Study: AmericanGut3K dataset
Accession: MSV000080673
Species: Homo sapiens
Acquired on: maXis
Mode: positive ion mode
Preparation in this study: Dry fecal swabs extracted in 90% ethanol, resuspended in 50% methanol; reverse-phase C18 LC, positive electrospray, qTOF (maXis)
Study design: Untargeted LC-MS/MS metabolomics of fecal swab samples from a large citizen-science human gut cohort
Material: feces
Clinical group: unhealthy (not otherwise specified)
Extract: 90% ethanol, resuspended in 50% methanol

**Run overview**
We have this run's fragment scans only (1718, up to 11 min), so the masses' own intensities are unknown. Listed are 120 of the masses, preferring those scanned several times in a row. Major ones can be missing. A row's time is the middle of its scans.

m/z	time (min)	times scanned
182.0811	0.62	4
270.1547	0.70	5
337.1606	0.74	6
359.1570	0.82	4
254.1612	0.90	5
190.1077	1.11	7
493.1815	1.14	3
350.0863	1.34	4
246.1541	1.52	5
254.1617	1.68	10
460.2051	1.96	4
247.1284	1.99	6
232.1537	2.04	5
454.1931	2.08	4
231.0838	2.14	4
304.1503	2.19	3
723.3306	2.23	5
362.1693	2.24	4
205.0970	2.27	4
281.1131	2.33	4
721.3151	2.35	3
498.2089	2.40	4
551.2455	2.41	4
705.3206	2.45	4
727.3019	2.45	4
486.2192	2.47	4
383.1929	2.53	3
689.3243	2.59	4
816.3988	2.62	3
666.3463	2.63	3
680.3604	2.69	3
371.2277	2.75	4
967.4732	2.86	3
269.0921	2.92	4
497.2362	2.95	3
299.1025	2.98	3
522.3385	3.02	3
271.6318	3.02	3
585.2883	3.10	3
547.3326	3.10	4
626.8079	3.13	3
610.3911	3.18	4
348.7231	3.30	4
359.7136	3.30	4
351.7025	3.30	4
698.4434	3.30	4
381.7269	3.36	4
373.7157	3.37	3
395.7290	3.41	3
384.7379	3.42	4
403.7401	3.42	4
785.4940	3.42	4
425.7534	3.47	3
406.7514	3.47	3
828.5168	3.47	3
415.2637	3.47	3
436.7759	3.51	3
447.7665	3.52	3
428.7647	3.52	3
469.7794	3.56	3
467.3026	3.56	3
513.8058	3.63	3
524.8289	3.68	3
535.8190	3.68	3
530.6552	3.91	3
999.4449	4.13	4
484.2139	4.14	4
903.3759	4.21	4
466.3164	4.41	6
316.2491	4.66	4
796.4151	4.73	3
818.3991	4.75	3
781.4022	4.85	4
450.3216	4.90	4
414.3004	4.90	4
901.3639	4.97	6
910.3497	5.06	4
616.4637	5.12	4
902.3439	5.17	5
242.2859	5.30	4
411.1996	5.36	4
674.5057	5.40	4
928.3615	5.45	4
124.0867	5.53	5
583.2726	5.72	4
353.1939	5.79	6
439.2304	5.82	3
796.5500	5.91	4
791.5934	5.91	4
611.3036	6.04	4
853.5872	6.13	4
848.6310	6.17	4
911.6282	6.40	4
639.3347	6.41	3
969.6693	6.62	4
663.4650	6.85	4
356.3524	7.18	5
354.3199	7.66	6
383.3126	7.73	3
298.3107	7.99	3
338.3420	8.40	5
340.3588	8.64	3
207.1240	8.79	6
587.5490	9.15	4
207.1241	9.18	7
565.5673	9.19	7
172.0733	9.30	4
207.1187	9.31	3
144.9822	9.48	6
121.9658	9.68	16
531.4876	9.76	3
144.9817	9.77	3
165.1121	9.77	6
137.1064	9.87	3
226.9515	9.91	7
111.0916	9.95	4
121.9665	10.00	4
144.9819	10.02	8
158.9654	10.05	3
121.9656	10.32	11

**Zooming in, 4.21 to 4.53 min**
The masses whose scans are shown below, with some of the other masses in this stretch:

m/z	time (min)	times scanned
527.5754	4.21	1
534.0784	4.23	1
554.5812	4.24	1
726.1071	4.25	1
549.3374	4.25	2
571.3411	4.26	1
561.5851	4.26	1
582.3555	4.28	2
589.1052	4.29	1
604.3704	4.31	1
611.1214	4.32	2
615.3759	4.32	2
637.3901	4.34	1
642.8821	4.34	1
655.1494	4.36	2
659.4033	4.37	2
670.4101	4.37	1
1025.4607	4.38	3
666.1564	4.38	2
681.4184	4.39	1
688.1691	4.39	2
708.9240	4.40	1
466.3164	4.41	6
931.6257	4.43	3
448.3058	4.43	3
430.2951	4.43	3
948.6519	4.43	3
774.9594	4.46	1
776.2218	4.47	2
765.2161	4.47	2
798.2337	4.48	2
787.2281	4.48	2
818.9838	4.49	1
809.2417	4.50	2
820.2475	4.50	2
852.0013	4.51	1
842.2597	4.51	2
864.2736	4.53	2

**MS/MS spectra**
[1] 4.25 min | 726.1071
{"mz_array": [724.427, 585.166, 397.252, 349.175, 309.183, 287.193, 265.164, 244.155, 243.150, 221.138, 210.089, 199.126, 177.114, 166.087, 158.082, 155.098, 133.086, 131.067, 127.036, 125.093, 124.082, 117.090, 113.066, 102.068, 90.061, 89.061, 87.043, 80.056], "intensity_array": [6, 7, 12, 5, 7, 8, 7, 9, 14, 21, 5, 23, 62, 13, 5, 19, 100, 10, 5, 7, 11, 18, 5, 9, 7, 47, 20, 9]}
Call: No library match. No formula scored well. Small ions: 133.086 C6H13O3+, 87.043 C4H7O2+. Often a marker: 133.086 (polyethylene glycol unit); isomers are possible.

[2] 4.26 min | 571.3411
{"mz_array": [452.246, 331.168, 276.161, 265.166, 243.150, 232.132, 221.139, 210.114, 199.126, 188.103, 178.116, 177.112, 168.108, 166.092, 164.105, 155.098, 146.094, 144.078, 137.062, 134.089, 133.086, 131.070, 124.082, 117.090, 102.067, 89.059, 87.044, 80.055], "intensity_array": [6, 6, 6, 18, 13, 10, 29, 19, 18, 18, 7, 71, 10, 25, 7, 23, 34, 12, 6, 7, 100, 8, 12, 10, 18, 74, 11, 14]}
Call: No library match. No formula scored well. Small ions: 133.086 C6H13O3+, 131.070 C6H11O3+, 89.059 C4H9O2+, 87.044 C4H7O2+. Often a marker: 133.086 (polyethylene glycol unit), 89.059 (polyethylene glycol unit); isomers are possible.

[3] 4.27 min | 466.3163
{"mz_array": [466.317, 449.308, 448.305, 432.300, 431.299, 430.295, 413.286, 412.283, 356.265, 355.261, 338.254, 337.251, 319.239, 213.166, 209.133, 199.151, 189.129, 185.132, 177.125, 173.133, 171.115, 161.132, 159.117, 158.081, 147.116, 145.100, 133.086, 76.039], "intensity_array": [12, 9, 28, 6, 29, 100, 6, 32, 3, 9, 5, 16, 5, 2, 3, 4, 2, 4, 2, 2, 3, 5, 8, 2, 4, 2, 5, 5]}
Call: [M+H]+, C26H43NO6, CC(CCC(=O)NCC(=O)O)C1CCC2C3C(O)C(O)C4CC(O)CCC4(C)C3CCC12C, glycohyocholic acid [level 2].
Fragment ions:
466.317 = precursor
448.305 = C26H42NO5+ (loss of H2O)
430.295 = C26H40NO4+ (loss of 2 H2O)
412.283 = C26H38NO3+ (loss of 3 H2O)
355.261 = C24H35O2+
337.251 = C24H33O+
76.039 = C2H6NO2+

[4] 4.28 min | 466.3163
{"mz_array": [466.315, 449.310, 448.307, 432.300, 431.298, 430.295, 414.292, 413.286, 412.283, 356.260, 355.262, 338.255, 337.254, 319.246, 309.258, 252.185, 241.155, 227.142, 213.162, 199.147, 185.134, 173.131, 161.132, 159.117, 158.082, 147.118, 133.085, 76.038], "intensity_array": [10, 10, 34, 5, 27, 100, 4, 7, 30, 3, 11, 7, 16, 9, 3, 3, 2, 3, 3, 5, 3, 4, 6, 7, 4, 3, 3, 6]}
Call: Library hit: glycohyocholic acid; C26H43NO6; [M+H]+; C(CC(=O)NCC(=O)O)C(C)C1CCC2C3C(O)C(O)C4CC(O)CCC4(C)C3CCC12C. The isomer glycocholic acid (CC(CCC(=O)NCC(=O)O)C1CCC2C3C(O)CC4CC(O)CCC4(C)C3CC(O)C12C) fits about as well.
Fragment ions:
466.315 = precursor
448.307 = C26H42NO5+ (loss of H2O)
430.295 = C26H40NO4+ (loss of 2 H2O)
412.283 = C26H38NO3+ (loss of 3 H2O)
355.262 = C24H35O2+
319.246 = C17H35O5+
76.038 = C2H6NO2+

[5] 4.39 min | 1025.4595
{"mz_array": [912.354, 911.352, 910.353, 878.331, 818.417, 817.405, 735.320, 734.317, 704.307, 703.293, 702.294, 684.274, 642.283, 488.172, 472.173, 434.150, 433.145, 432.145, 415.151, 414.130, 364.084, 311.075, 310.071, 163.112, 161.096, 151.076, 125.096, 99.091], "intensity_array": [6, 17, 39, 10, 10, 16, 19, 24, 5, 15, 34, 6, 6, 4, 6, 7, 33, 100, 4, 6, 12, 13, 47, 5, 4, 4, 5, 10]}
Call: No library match. No formula scored well. Small ions: 163.112 C11H15O+, 99.091 C5H11N2+.

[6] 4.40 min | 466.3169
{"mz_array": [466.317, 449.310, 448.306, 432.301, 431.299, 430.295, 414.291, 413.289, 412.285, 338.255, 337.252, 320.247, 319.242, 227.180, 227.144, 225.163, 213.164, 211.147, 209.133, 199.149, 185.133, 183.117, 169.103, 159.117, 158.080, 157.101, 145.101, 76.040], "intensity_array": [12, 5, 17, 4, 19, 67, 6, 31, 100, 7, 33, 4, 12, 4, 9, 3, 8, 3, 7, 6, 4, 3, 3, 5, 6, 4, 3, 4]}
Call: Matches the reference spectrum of glycocholic acid. Formula C26H43NO6, ion [M+H]+, structure O=C(O)CNC(=O)CCC(C)C1CCC2C3C(O)CC4CC(O)CCC4(C)C3CC(O)C12C.
Fragment ions:
466.317 = precursor
448.306 = C26H42NO5+ (loss of H2O)
430.295 = C26H40NO4+ (loss of 2 H2O)
412.285 = C26H38NO3+ (loss of 3 H2O)
337.252 = C24H33O+
319.242 = C24H31+
225.163 = C17H21+
213.164 = C16H21+
211.147 = C16H19+
209.133 = C16H17+
199.149 = C15H19+
183.117 = C14H15+
159.117 = C12H15+
158.080 = C7H12NO3+
157.101 = C12H13+

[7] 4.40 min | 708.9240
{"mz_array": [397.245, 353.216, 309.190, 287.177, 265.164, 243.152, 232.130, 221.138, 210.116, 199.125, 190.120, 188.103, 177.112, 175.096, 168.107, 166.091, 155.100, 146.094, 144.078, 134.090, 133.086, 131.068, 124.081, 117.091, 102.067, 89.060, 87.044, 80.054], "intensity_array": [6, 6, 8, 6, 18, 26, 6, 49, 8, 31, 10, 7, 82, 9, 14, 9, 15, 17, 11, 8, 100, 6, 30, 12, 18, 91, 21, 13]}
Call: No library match. No formula scored well. Small ions: 133.086 C6H13O3+, 117.091 C6H13O2+, 89.060 C4H9O2+, 87.044 C4H7O2+. Often a marker: 133.086 (polyethylene glycol unit), 89.060 (polyethylene glycol unit); isomers are possible.

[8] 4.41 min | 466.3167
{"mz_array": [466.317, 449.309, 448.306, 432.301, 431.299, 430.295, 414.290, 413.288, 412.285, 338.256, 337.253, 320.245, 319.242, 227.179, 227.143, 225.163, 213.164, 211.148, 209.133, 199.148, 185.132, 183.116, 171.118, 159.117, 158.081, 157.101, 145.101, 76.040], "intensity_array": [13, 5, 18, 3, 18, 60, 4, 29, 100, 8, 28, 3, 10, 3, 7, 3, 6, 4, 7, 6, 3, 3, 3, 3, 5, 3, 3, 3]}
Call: Putatively glycocholic acid (C26H43NO6, [M+H]+): CC(CCC(=O)NCC(=O)O)C1CCC2C3C(O)CC4CC(O)CCC4(C)C3CC(O)C12C.
Fragment ions:
466.317 = precursor
448.306 = C26H42NO5+ (loss of H2O)
430.295 = C26H40NO4+ (loss of 2 H2O)
412.285 = C26H38NO3+ (loss of 3 H2O)
337.253 = C24H33O+
319.242 = C24H31+
227.179 = C17H23+
227.143 = C16H19O+
225.163 = C17H21+
213.164 = C16H21+
211.148 = C16H19+
209.133 = C16H17+
199.148 = C15H19+
185.132 = C14H17+
183.116 = C14H15+
159.117 = C12H15+
158.081 = C7H12NO3+
157.101 = C12H13+

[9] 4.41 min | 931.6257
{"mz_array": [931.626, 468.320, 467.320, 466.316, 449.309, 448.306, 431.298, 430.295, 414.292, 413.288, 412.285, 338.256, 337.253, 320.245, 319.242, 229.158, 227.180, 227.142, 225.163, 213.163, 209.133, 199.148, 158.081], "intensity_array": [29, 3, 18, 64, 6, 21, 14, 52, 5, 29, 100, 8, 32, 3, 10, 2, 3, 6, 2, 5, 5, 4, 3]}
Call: Appears at about the same time as scan 3, and together they fit one molecule, C26H43NO6, as [M+H]+ there and [2M+H]+ here. So this ion is probably C52H87N2O12+.
Fragment ions:
931.626 = precursor
466.316 = C26H44NO6+
448.306 = C26H42NO5+
430.295 = C26H40NO4+
412.285 = C26H38NO3+
337.253 = C24H33O+
319.242 = C24H31+
227.142 = C16H19O+
213.163 = C16H21+
209.133 = C16H17+

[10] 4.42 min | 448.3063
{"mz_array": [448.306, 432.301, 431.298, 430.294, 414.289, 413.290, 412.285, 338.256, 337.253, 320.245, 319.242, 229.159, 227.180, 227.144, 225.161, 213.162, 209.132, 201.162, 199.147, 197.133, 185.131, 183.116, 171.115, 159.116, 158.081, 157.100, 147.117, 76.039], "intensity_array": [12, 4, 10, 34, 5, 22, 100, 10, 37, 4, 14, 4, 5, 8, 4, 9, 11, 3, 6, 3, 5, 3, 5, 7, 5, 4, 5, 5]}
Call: Elutes with scan 3, and the two masses fit one molecule, C26H43NO6, as [M+H]+ there and [M+H-H2O]+ here. The ion is then C26H42NO5+.
Fragment ions:
448.306 = precursor
430.294 = C26H40NO4+ (loss of H2O)
412.285 = C26H38NO3+ (loss of 2 H2O)
337.253 = C24H33O+
319.242 = C24H31+
213.162 = C16H21+
209.132 = C16H17+
199.147 = C15H19+
159.116 = C12H15+
158.081 = C7H12NO3+
147.117 = C11H15+
76.039 = C2H6NO2+

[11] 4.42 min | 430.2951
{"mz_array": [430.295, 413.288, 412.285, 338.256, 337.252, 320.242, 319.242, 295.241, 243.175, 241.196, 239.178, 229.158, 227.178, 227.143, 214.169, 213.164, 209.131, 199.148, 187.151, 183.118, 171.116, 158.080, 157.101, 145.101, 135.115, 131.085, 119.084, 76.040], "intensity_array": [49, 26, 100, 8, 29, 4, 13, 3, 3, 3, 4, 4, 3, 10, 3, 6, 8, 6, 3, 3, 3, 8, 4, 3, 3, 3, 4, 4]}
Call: Elutes with scan 3, and the two masses fit one molecule, C26H43NO6, as [M+H]+ there and [M+H-2H2O]+ here. That would make the ion C26H40NO4+.
Fragment ions:
430.295 = precursor
412.285 = C26H38NO3+ (loss of H2O)
337.252 = C24H33O+ (loss of C2H7NO3)
319.242 = C24H31+
229.158 = C16H21O+
227.143 = C16H19O+
199.148 = C15H19+
158.080 = C7H12NO3+

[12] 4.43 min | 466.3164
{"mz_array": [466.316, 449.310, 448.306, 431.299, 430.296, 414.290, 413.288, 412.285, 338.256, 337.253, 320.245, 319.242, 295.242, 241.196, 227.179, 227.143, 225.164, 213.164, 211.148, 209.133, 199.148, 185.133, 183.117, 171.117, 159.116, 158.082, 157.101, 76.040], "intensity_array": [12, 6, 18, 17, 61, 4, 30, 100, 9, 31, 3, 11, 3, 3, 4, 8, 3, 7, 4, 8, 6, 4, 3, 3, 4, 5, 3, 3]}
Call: glycocholic acid, C26H43NO6, [M+H]+, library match (level 2). SMILES C1(O)CCC2(C)C(C1)CC(O)C1C2CC(O)C2(C)C(C(C)CCC(=O)NCC(=O)O)CCC12.
Fragment ions:
466.316 = precursor
448.306 = C26H42NO5+ (loss of H2O)
430.296 = C26H40NO4+ (loss of 2 H2O)
412.285 = C26H38NO3+ (loss of 3 H2O)
337.253 = C24H33O+
319.242 = C24H31+
227.179 = C17H23+
227.143 = C16H19O+
225.164 = C17H21+
213.164 = C16H21+
211.148 = C16H19+
209.133 = C16H17+
199.148 = C15H19+
185.133 = C14H17+
159.116 = C12H15+
158.082 = C7H12NO3+
157.101 = C12H13+

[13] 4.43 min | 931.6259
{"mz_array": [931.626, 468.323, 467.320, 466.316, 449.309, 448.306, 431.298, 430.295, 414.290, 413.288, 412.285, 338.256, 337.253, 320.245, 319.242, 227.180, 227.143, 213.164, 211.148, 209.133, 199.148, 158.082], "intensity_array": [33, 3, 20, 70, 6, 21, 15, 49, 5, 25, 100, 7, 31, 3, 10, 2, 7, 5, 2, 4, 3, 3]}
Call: Appears at about the same time as scan 3, and together they fit one molecule, C26H43NO6, as [M+H]+ there and [2M+H]+ here. So this ion is probably C52H87N2O12+.
Fragment ions:
931.626 = precursor
466.316 = C26H44NO6+
448.306 = C26H42NO5+
430.295 = C26H40NO4+
412.285 = C26H38NO3+
337.253 = C24H33O+
319.242 = C24H31+
227.143 = C16H19O+
213.164 = C16H21+
209.133 = C16H17+

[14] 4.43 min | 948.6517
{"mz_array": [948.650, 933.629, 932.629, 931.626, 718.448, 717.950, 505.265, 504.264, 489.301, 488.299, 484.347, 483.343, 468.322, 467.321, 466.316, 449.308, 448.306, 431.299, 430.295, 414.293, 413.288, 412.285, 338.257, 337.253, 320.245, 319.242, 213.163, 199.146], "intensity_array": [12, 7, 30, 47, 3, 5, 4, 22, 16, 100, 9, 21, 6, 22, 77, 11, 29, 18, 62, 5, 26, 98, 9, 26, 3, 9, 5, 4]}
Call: Comes out with scan 3, and together they fit one molecule, C26H43NO6, as [M+H]+ there and [2M+NH4]+ here. Without that clue: Tentatively glycocholic acid, CC(CCC(=O)NCC(=O)O)C1CCC2C3C(O)CC4CC(O)CCC4(C)C3CC(O)C12C (C26H43NO6, [2M+NH4]+). This ion alone may not settle the call. (p = 0.61).
Fragment ions:
948.650 = precursor
932.629 = C52H88N2O12+•
931.626 = C52H87N2O12+ (loss of NH3)
504.264 = C33H34N3O2+
488.299 = C28H42NO6+
483.343 = C26H47N2O6+
466.316 = C26H44NO6+
448.306 = C26H42NO5+
430.295 = C26H40NO4+
412.285 = C26H38NO3+
337.253 = C24H33O+
319.242 = C24H31+
213.163 = C16H21+

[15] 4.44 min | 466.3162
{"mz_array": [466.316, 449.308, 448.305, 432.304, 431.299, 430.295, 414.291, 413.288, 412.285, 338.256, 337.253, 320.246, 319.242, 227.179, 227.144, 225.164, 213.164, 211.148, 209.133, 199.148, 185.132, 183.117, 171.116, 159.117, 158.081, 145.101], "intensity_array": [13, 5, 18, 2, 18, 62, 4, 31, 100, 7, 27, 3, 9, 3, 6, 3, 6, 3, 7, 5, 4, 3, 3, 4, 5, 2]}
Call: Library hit: glycocholic acid; C26H43NO6; [M+H]+; CC(CCC(=O)NCC(=O)O)C1CCC2C3C(O)CC4CC(O)CCC4(C)C3CC(O)C12C.
Fragment ions:
466.316 = precursor
448.305 = C26H42NO5+ (loss of H2O)
430.295 = C26H40NO4+ (loss of 2 H2O)
412.285 = C26H38NO3+ (loss of 3 H2O)
337.253 = C24H33O+
319.242 = C24H31+
227.179 = C17H23+
227.144 = C16H19O+
225.164 = C17H21+
213.164 = C16H21+
211.148 = C16H19+
209.133 = C16H17+
199.148 = C15H19+
185.132 = C14H17+
183.117 = C14H15+
171.116 = C13H15+
159.117 = C12H15+
158.081 = C7H12NO3+

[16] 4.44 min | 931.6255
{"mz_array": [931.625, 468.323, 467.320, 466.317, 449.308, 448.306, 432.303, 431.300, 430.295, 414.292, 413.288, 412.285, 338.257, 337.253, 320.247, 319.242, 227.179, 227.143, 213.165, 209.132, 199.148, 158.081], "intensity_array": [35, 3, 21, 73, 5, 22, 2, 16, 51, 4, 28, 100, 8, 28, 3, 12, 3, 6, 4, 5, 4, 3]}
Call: Comes out with scan 3, and together they fit one molecule, C26H43NO6, as [M+H]+ there and [2M+H]+ here. So this ion is probably C52H87N2O12+.
Fragment ions:
931.625 = precursor
466.317 = C26H44NO6+
448.306 = C26H42NO5+
430.295 = C26H40NO4+
412.285 = C26H38NO3+
337.253 = C24H33O+
319.242 = C24H31+
227.143 = C16H19O+
209.132 = C16H17+

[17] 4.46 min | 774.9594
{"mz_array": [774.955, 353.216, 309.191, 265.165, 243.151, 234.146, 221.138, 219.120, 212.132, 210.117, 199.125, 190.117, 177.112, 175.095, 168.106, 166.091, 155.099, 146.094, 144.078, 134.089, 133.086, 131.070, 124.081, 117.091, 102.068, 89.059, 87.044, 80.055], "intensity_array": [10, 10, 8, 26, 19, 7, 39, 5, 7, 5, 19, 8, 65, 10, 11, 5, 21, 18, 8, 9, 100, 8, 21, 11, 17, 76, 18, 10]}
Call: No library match. No formula scored well. Small ions: 133.086 C6H13O3+, 131.070 C6H11O3+, 117.091 C6H13O2+, 89.059 C4H9O2+, 87.044 C4H7O2+. Often a marker: 133.086 (polyethylene glycol unit), 89.059 (polyethylene glycol unit); isomers are possible.

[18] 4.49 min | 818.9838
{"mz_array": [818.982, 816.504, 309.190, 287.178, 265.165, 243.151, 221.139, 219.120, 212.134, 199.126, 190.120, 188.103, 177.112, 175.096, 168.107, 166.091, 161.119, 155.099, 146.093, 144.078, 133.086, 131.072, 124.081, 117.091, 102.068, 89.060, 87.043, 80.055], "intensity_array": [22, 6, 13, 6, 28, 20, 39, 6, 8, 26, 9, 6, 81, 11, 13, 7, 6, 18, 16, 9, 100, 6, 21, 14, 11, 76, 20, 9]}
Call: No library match. No formula scored well. Small ions: 133.086 C6H13O3+, 89.060 C4H9O2+, 87.043 C4H7O2+. Often a marker: 133.086 (polyethylene glycol unit), 89.060 (polyethylene glycol unit); isomers are possible.

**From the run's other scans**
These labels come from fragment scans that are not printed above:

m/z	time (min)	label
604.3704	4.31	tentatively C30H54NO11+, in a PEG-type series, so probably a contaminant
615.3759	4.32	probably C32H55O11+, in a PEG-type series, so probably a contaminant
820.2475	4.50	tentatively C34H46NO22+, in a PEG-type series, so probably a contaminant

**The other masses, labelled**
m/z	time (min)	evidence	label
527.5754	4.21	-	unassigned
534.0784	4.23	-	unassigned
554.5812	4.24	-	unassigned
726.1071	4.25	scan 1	unassigned
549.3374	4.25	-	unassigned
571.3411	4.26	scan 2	unassigned
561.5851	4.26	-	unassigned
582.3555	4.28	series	likely an ethoxylated polymer, in a series with steps of C2H4O
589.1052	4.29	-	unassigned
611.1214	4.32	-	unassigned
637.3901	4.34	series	likely an ethoxylated polymer, in a series with steps of C2H4O
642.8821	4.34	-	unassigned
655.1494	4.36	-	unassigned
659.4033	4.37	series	likely an ethoxylated polymer, in a series with steps of C2H4O
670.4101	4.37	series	likely an ethoxylated polymer, in a series with steps of C2H4O
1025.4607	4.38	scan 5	unassigned
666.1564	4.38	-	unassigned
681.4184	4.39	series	likely an ethoxylated polymer, in a series with steps of C2H4O
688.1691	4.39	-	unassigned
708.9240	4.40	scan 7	unassigned
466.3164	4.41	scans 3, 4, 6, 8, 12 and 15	putatively glycohyocholic acid, C26H43NO6 [M+H]+
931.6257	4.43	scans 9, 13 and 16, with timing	probably [2M+H]+ of the molecule that gives 466.3164 (putatively glycohyocholic acid)
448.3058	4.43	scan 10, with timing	probably [M+H-H2O]+ of the molecule that gives 466.3164 (putatively glycohyocholic acid)
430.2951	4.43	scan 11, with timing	probably [M+H-2H2O]+ of the molecule that gives 466.3164 (putatively glycohyocholic acid)
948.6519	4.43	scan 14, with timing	tentatively glycocholic acid, C26H43NO6 [2M+NH4]+, though it may just be [2M+NH4]+ of the molecule that gives 466.3164 (putatively glycohyocholic acid)
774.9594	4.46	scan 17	unassigned
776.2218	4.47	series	likely an ethoxylated polymer, in a series with steps of C2H4O
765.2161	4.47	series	likely an ethoxylated polymer, in a series with steps of C2H4O
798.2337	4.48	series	likely an ethoxylated polymer, in a series with steps of C2H4O
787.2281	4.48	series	likely an ethoxylated polymer, in a series with steps of C2H4O
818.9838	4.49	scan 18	unassigned
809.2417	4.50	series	likely an ethoxylated polymer, in a series with steps of C2H4O
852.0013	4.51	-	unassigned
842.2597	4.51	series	likely an ethoxylated polymer, in a series with steps of C2H4O
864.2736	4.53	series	likely an ethoxylated polymer, in a series with steps of C2H4O

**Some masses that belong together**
- At 4.41 min, 4 masses probably come from one molecule, putatively glycohyocholic acid (C26H43NO6): 466.3164 [M+H]+, 448.3058 [M+H-H2O]+, 430.2951 [M+H-2H2O]+ and 931.6257 [2M+H]+.